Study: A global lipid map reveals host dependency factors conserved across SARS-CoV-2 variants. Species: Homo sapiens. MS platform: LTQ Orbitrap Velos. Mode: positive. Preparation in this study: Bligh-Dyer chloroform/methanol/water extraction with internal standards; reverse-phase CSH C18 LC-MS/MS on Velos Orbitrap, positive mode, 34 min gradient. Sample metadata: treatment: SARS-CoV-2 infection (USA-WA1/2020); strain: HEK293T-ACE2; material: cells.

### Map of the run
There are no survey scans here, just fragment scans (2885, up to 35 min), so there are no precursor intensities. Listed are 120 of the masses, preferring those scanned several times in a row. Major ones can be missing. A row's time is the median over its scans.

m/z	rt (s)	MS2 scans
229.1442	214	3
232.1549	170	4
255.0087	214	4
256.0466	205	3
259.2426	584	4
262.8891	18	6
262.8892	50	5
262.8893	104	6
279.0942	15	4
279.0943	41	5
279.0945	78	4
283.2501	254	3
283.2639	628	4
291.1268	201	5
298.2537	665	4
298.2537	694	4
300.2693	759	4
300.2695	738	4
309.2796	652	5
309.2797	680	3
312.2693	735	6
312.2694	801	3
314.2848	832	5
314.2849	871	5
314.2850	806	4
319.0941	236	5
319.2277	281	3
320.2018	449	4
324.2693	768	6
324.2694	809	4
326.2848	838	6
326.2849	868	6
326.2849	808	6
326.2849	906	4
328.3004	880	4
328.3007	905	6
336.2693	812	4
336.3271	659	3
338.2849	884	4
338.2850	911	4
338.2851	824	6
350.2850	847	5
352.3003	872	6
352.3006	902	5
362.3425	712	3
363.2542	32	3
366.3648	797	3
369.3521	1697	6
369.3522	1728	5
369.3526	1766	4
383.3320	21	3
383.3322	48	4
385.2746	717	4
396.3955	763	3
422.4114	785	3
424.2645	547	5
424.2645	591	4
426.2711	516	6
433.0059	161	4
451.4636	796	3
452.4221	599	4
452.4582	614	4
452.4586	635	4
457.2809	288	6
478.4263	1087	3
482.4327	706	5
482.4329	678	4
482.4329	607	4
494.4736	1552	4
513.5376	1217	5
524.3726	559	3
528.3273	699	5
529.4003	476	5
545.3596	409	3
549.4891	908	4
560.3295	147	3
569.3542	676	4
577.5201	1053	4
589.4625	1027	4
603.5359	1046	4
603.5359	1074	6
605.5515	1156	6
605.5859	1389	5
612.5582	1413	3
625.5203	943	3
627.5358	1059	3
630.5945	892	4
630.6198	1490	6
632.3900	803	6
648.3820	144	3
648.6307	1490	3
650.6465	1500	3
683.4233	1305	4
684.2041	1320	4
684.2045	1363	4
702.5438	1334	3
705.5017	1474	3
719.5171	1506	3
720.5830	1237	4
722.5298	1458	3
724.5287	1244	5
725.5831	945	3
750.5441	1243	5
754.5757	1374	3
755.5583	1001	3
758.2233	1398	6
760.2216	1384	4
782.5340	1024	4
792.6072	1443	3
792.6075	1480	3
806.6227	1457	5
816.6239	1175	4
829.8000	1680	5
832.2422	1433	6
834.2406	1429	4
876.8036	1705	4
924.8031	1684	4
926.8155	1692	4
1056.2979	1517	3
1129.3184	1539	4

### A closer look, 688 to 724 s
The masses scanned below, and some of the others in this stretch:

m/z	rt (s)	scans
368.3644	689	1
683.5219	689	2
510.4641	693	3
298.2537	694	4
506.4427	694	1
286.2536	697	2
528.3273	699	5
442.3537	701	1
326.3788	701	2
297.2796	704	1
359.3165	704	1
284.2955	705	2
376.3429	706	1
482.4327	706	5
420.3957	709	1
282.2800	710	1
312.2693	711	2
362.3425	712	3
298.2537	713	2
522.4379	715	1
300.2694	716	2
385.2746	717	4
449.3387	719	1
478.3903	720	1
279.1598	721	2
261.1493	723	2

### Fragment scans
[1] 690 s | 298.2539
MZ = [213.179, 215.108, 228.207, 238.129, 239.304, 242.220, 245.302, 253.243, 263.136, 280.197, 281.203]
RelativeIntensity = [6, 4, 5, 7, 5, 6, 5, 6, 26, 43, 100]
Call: Best ion formula, uncertain: C21H32N+. This scan alone may not settle the call. Much of the strong signal is not assigned to this ion.

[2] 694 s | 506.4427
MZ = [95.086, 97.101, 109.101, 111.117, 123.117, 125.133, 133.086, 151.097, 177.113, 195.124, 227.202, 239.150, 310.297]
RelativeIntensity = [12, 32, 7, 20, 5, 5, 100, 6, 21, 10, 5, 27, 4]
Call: Tentatively CCCCCCCCC=CCCCCCCCCOCCOCCOCCOCCOCCO or a related isomer (C28H56O6, [M+NH4]+).
Assigned peaks:
- 239.150 C10H23O6+
- 227.202 C14H27O2+
- 195.124 C8H19O5+
- 151.097 C6H15O4+
- 125.133 C9H17+
- 123.117 C9H15+
- 111.117 C8H15+
- 109.101 C8H13+
- 97.101 C7H13+
- 95.086 C7H11+

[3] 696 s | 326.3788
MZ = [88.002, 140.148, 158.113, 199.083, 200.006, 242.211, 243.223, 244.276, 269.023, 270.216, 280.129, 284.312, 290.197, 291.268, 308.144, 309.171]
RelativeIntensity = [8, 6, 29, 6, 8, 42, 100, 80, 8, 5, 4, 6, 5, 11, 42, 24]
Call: Best ion formula, uncertain: C22H48N+. Much of the strong signal is not assigned to this ion.

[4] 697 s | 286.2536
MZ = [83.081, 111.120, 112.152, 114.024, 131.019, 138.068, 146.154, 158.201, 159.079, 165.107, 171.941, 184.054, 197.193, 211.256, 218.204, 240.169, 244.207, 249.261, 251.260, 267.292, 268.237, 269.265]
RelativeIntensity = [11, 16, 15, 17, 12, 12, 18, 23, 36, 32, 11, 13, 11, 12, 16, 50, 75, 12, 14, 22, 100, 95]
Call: Best ion formula, uncertain: C20H32N+. Much of the strong signal is not assigned to this ion.

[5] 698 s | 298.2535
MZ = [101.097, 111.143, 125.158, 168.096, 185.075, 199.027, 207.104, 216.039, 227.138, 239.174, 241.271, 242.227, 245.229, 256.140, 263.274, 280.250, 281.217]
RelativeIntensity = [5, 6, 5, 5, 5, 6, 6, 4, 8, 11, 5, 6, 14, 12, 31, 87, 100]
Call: Best ion formula, uncertain: C21H32N+. This scan alone may not settle the call. Much of the strong signal is not assigned to this ion.

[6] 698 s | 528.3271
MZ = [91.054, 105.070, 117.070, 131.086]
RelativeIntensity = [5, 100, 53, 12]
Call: Candidate ion formulas, none certain: C38H42NO+, score 0.82. Top candidate: [M+H]+ of C38H41NO. If C38H42NO+: fragments: 131.086 C10H11+, 117.070 C9H9+, 105.070 C8H9+, 91.054 C7H7+. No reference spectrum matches.

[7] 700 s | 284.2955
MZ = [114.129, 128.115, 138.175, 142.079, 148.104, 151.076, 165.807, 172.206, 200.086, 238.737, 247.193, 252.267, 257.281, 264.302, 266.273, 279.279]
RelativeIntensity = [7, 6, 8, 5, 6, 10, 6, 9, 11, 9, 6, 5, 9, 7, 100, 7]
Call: Best ion formula, uncertain: C18H38NO+. Much of the strong signal is not assigned to this ion.

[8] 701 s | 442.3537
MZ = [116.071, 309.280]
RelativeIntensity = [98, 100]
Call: Likely formula C25H47NO5 ([M+H]+, ion C25H48NO5+).
Assigned peaks:
- 309.280 C20H37O2+
- 116.071 C5H10NO2+

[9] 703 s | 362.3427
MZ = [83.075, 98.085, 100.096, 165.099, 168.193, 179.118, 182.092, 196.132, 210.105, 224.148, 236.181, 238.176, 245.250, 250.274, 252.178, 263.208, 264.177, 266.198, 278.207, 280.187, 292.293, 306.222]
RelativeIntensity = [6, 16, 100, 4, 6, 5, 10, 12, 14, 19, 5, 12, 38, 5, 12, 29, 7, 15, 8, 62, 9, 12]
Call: Best ion formula, uncertain: C24H44NO+. This scan alone may not settle the call. Much of the strong signal is not assigned to this ion.

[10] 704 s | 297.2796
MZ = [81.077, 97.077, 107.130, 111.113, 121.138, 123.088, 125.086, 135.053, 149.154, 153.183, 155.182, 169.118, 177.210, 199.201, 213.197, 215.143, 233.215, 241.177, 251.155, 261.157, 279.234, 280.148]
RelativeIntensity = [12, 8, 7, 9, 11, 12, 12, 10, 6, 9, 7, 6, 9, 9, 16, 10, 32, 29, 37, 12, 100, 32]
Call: Best ion formula, uncertain: C19H37O2+. Much of the strong signal is not assigned to this ion.

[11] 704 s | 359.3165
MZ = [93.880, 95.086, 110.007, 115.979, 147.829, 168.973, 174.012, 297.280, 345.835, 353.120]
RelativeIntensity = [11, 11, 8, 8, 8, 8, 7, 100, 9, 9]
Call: Best ion formula, uncertain: C21H43O4+.
Assigned peaks:
- 297.280 C19H37O2+ (C2H6O2 lost)
- 95.086 C7H11+
Ranked candidates for C21H42O4 [M+H]+:
- 2-(2-hydroxyethoxy)ethyl heptadecanoate, CCCCCCCCCCCCCCCCC(=O)OCCOCCO (0.17)
- 2-(2-hydroxyethoxy)ethyl 3-hexylundecanoate, CCCCCCCCC(CCCCCC)CC(=O)OCCOCCO (0.05)
- not listed (0.78)

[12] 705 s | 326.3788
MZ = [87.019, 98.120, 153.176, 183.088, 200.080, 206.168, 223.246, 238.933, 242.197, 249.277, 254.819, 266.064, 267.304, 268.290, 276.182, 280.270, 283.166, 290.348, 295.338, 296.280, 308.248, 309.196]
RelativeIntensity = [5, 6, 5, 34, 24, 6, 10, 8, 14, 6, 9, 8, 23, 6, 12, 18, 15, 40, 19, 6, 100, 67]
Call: Best ion formula, uncertain: C22H48N+. Much of the strong signal is not assigned to this ion.

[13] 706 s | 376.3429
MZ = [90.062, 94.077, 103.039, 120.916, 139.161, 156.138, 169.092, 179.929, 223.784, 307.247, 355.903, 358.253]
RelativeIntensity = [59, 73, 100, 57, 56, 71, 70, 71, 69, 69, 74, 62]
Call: Best ion formula, uncertain: C21H46NO4+.

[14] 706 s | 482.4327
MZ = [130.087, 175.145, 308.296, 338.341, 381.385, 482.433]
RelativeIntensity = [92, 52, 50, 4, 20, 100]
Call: Small ions: 130.087 C6H12NO2+. Candidate ion formulas, none certain: C28H56N3O3+, score 0.31. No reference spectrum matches.

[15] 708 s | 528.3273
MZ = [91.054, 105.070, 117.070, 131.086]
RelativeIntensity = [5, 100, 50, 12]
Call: Small ions: 131.086 C10H11+, 117.070 C9H9+, 105.070 C8H9+, 91.054 C7H7+. No confident formula. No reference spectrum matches.

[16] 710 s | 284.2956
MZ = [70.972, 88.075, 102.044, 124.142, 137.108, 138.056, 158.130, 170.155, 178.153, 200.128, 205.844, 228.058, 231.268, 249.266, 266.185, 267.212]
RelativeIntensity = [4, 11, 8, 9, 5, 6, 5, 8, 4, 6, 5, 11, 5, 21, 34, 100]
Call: Best ion formula, uncertain: C18H38NO+. Much of the strong signal is not assigned to this ion.

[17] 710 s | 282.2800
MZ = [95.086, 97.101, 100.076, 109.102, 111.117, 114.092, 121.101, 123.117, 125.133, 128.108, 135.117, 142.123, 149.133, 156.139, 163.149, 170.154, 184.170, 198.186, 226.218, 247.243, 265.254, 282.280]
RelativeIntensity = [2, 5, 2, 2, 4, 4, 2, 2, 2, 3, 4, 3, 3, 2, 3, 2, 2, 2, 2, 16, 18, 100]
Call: A weak lead: FA 18:1 amide, C18H35NO, [M+H]+.
Assigned peaks:
- 282.280 C18H36NO+ precursor
- 265.254 C18H33O+ (NH3 lost)
- 247.243 C18H31+ (H2O + NH3 lost)
- 226.218 C14H28NO+ (C4H8 lost)
- 198.186 C12H24NO+ (C6H12 lost)
- 184.170 C11H22NO+ (C7H14 lost)
- 170.154 C10H20NO+
- 156.139 C9H18NO+
- 149.133 C11H17+
- 142.123 C8H16NO+
- 135.117 C10H15+
- 128.108 C7H14NO+
- 125.133 C9H17+
- 123.117 C9H15+
- 121.101 C9H13+
- 114.092 C6H12NO+
- 111.117 C8H15+
- 109.102 C8H13+
- 100.076 C5H10NO+
- 97.101 C7H13+
- 95.086 C7H11+

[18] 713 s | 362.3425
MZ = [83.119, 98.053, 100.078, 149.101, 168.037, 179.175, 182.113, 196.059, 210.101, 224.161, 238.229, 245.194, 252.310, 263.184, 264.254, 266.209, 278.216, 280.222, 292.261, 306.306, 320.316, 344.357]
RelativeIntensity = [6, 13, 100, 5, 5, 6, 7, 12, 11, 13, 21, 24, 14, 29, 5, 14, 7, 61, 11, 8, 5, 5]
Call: Best ion formula, uncertain: C24H44NO+. Much of the strong signal is not assigned to this ion.

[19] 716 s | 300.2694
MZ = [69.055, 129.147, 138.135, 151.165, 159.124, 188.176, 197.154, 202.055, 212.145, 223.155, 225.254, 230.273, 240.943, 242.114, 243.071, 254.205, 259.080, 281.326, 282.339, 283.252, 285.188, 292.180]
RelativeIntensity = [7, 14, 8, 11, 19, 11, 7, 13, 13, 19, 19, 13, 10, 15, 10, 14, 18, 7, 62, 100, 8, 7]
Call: No confident formula. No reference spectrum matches.

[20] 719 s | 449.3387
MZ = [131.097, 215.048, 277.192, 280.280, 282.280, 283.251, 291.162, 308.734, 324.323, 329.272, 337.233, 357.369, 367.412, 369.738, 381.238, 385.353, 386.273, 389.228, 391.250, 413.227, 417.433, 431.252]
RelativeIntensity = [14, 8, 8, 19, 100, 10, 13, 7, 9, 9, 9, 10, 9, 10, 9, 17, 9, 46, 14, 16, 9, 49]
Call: Best ion formula, uncertain: C26H45N2O4+. Much of the strong signal is not assigned to this ion.

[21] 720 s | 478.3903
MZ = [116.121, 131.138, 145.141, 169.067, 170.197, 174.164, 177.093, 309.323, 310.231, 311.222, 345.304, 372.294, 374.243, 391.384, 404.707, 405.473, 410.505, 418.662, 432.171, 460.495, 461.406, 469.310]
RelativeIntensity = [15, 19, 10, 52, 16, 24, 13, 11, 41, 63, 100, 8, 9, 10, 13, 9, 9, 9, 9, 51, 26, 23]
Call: Best ion formula, uncertain: C29H52NO4+.

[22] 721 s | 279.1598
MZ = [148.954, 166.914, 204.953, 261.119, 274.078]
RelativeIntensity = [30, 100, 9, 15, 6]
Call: The ion is C16H23O4+. This scan alone may not settle the call. Much of the strong signal is not assigned to this ion.

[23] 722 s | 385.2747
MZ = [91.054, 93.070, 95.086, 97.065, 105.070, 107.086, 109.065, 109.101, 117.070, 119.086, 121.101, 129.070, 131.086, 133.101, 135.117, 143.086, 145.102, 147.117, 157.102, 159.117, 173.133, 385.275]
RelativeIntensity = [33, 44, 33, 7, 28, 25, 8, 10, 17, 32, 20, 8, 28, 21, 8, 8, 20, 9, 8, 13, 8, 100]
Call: The ion is C25H37O3+.
Assigned peaks:
- 385.275 C25H37O3+ precursor
- 173.133 C13H17+
- 159.117 C12H15+
- 157.102 C12H13+
- 147.117 C11H15+
- 145.102 C11H13+
- 143.086 C11H11+
- 135.117 C10H15+
- 133.101 C10H13+
- 131.086 C10H11+
- 129.070 C10H9+
- 121.101 C9H13+
- 119.086 C9H11+
- 117.070 C9H9+
- 109.101 C8H13+
- 109.065 C7H9O+
- 107.086 C8H11+
- 105.070 C8H9+
- 97.065 C6H9O+
- 95.086 C7H11+
- 93.070 C7H9+
- 91.054 C7H7+

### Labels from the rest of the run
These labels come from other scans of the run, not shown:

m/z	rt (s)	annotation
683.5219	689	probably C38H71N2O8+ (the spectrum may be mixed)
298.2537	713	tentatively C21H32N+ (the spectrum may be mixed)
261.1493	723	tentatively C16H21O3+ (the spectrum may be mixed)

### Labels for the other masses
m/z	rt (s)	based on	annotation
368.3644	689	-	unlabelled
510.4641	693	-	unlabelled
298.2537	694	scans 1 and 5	tentatively C21H32N+ (the spectrum may be mixed)
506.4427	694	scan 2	tentatively CCCCCCCCC=CCCCCCCCCOCCOCCOCCOCCOCCO or an isomer, C28H56O6 [M+NH4]+, usually a lab contaminant
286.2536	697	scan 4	tentatively C20H32N+ (the spectrum may be mixed)
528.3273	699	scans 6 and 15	unlabelled
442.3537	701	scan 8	probably C25H47NO5 [M+H]+
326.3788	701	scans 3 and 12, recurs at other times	tentatively C22H48N+ (the spectrum may be mixed) (perhaps background, or a peak's tail)
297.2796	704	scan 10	tentatively C19H37O2+ (the spectrum may be mixed)
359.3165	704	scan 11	tentatively C21H43O4+
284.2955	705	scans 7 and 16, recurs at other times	tentatively C18H38NO+ (the spectrum may be mixed) (perhaps background, or a peak's tail)
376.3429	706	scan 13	tentatively C21H46NO4+
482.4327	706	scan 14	unlabelled
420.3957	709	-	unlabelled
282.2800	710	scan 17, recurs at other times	tentatively FA 18:1 amide, C18H35NO [M+H]+, usually a lab contaminant (perhaps background, or a peak's tail)
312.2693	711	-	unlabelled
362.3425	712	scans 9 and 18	tentatively C24H44NO+ (the spectrum may be mixed)
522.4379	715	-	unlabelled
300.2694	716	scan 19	unlabelled
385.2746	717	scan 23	C25H37O3+
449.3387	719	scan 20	tentatively C26H45N2O4+ (the spectrum may be mixed)
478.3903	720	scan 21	tentatively C29H52NO4+
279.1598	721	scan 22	probably C16H23O4+ (the spectrum may be mixed)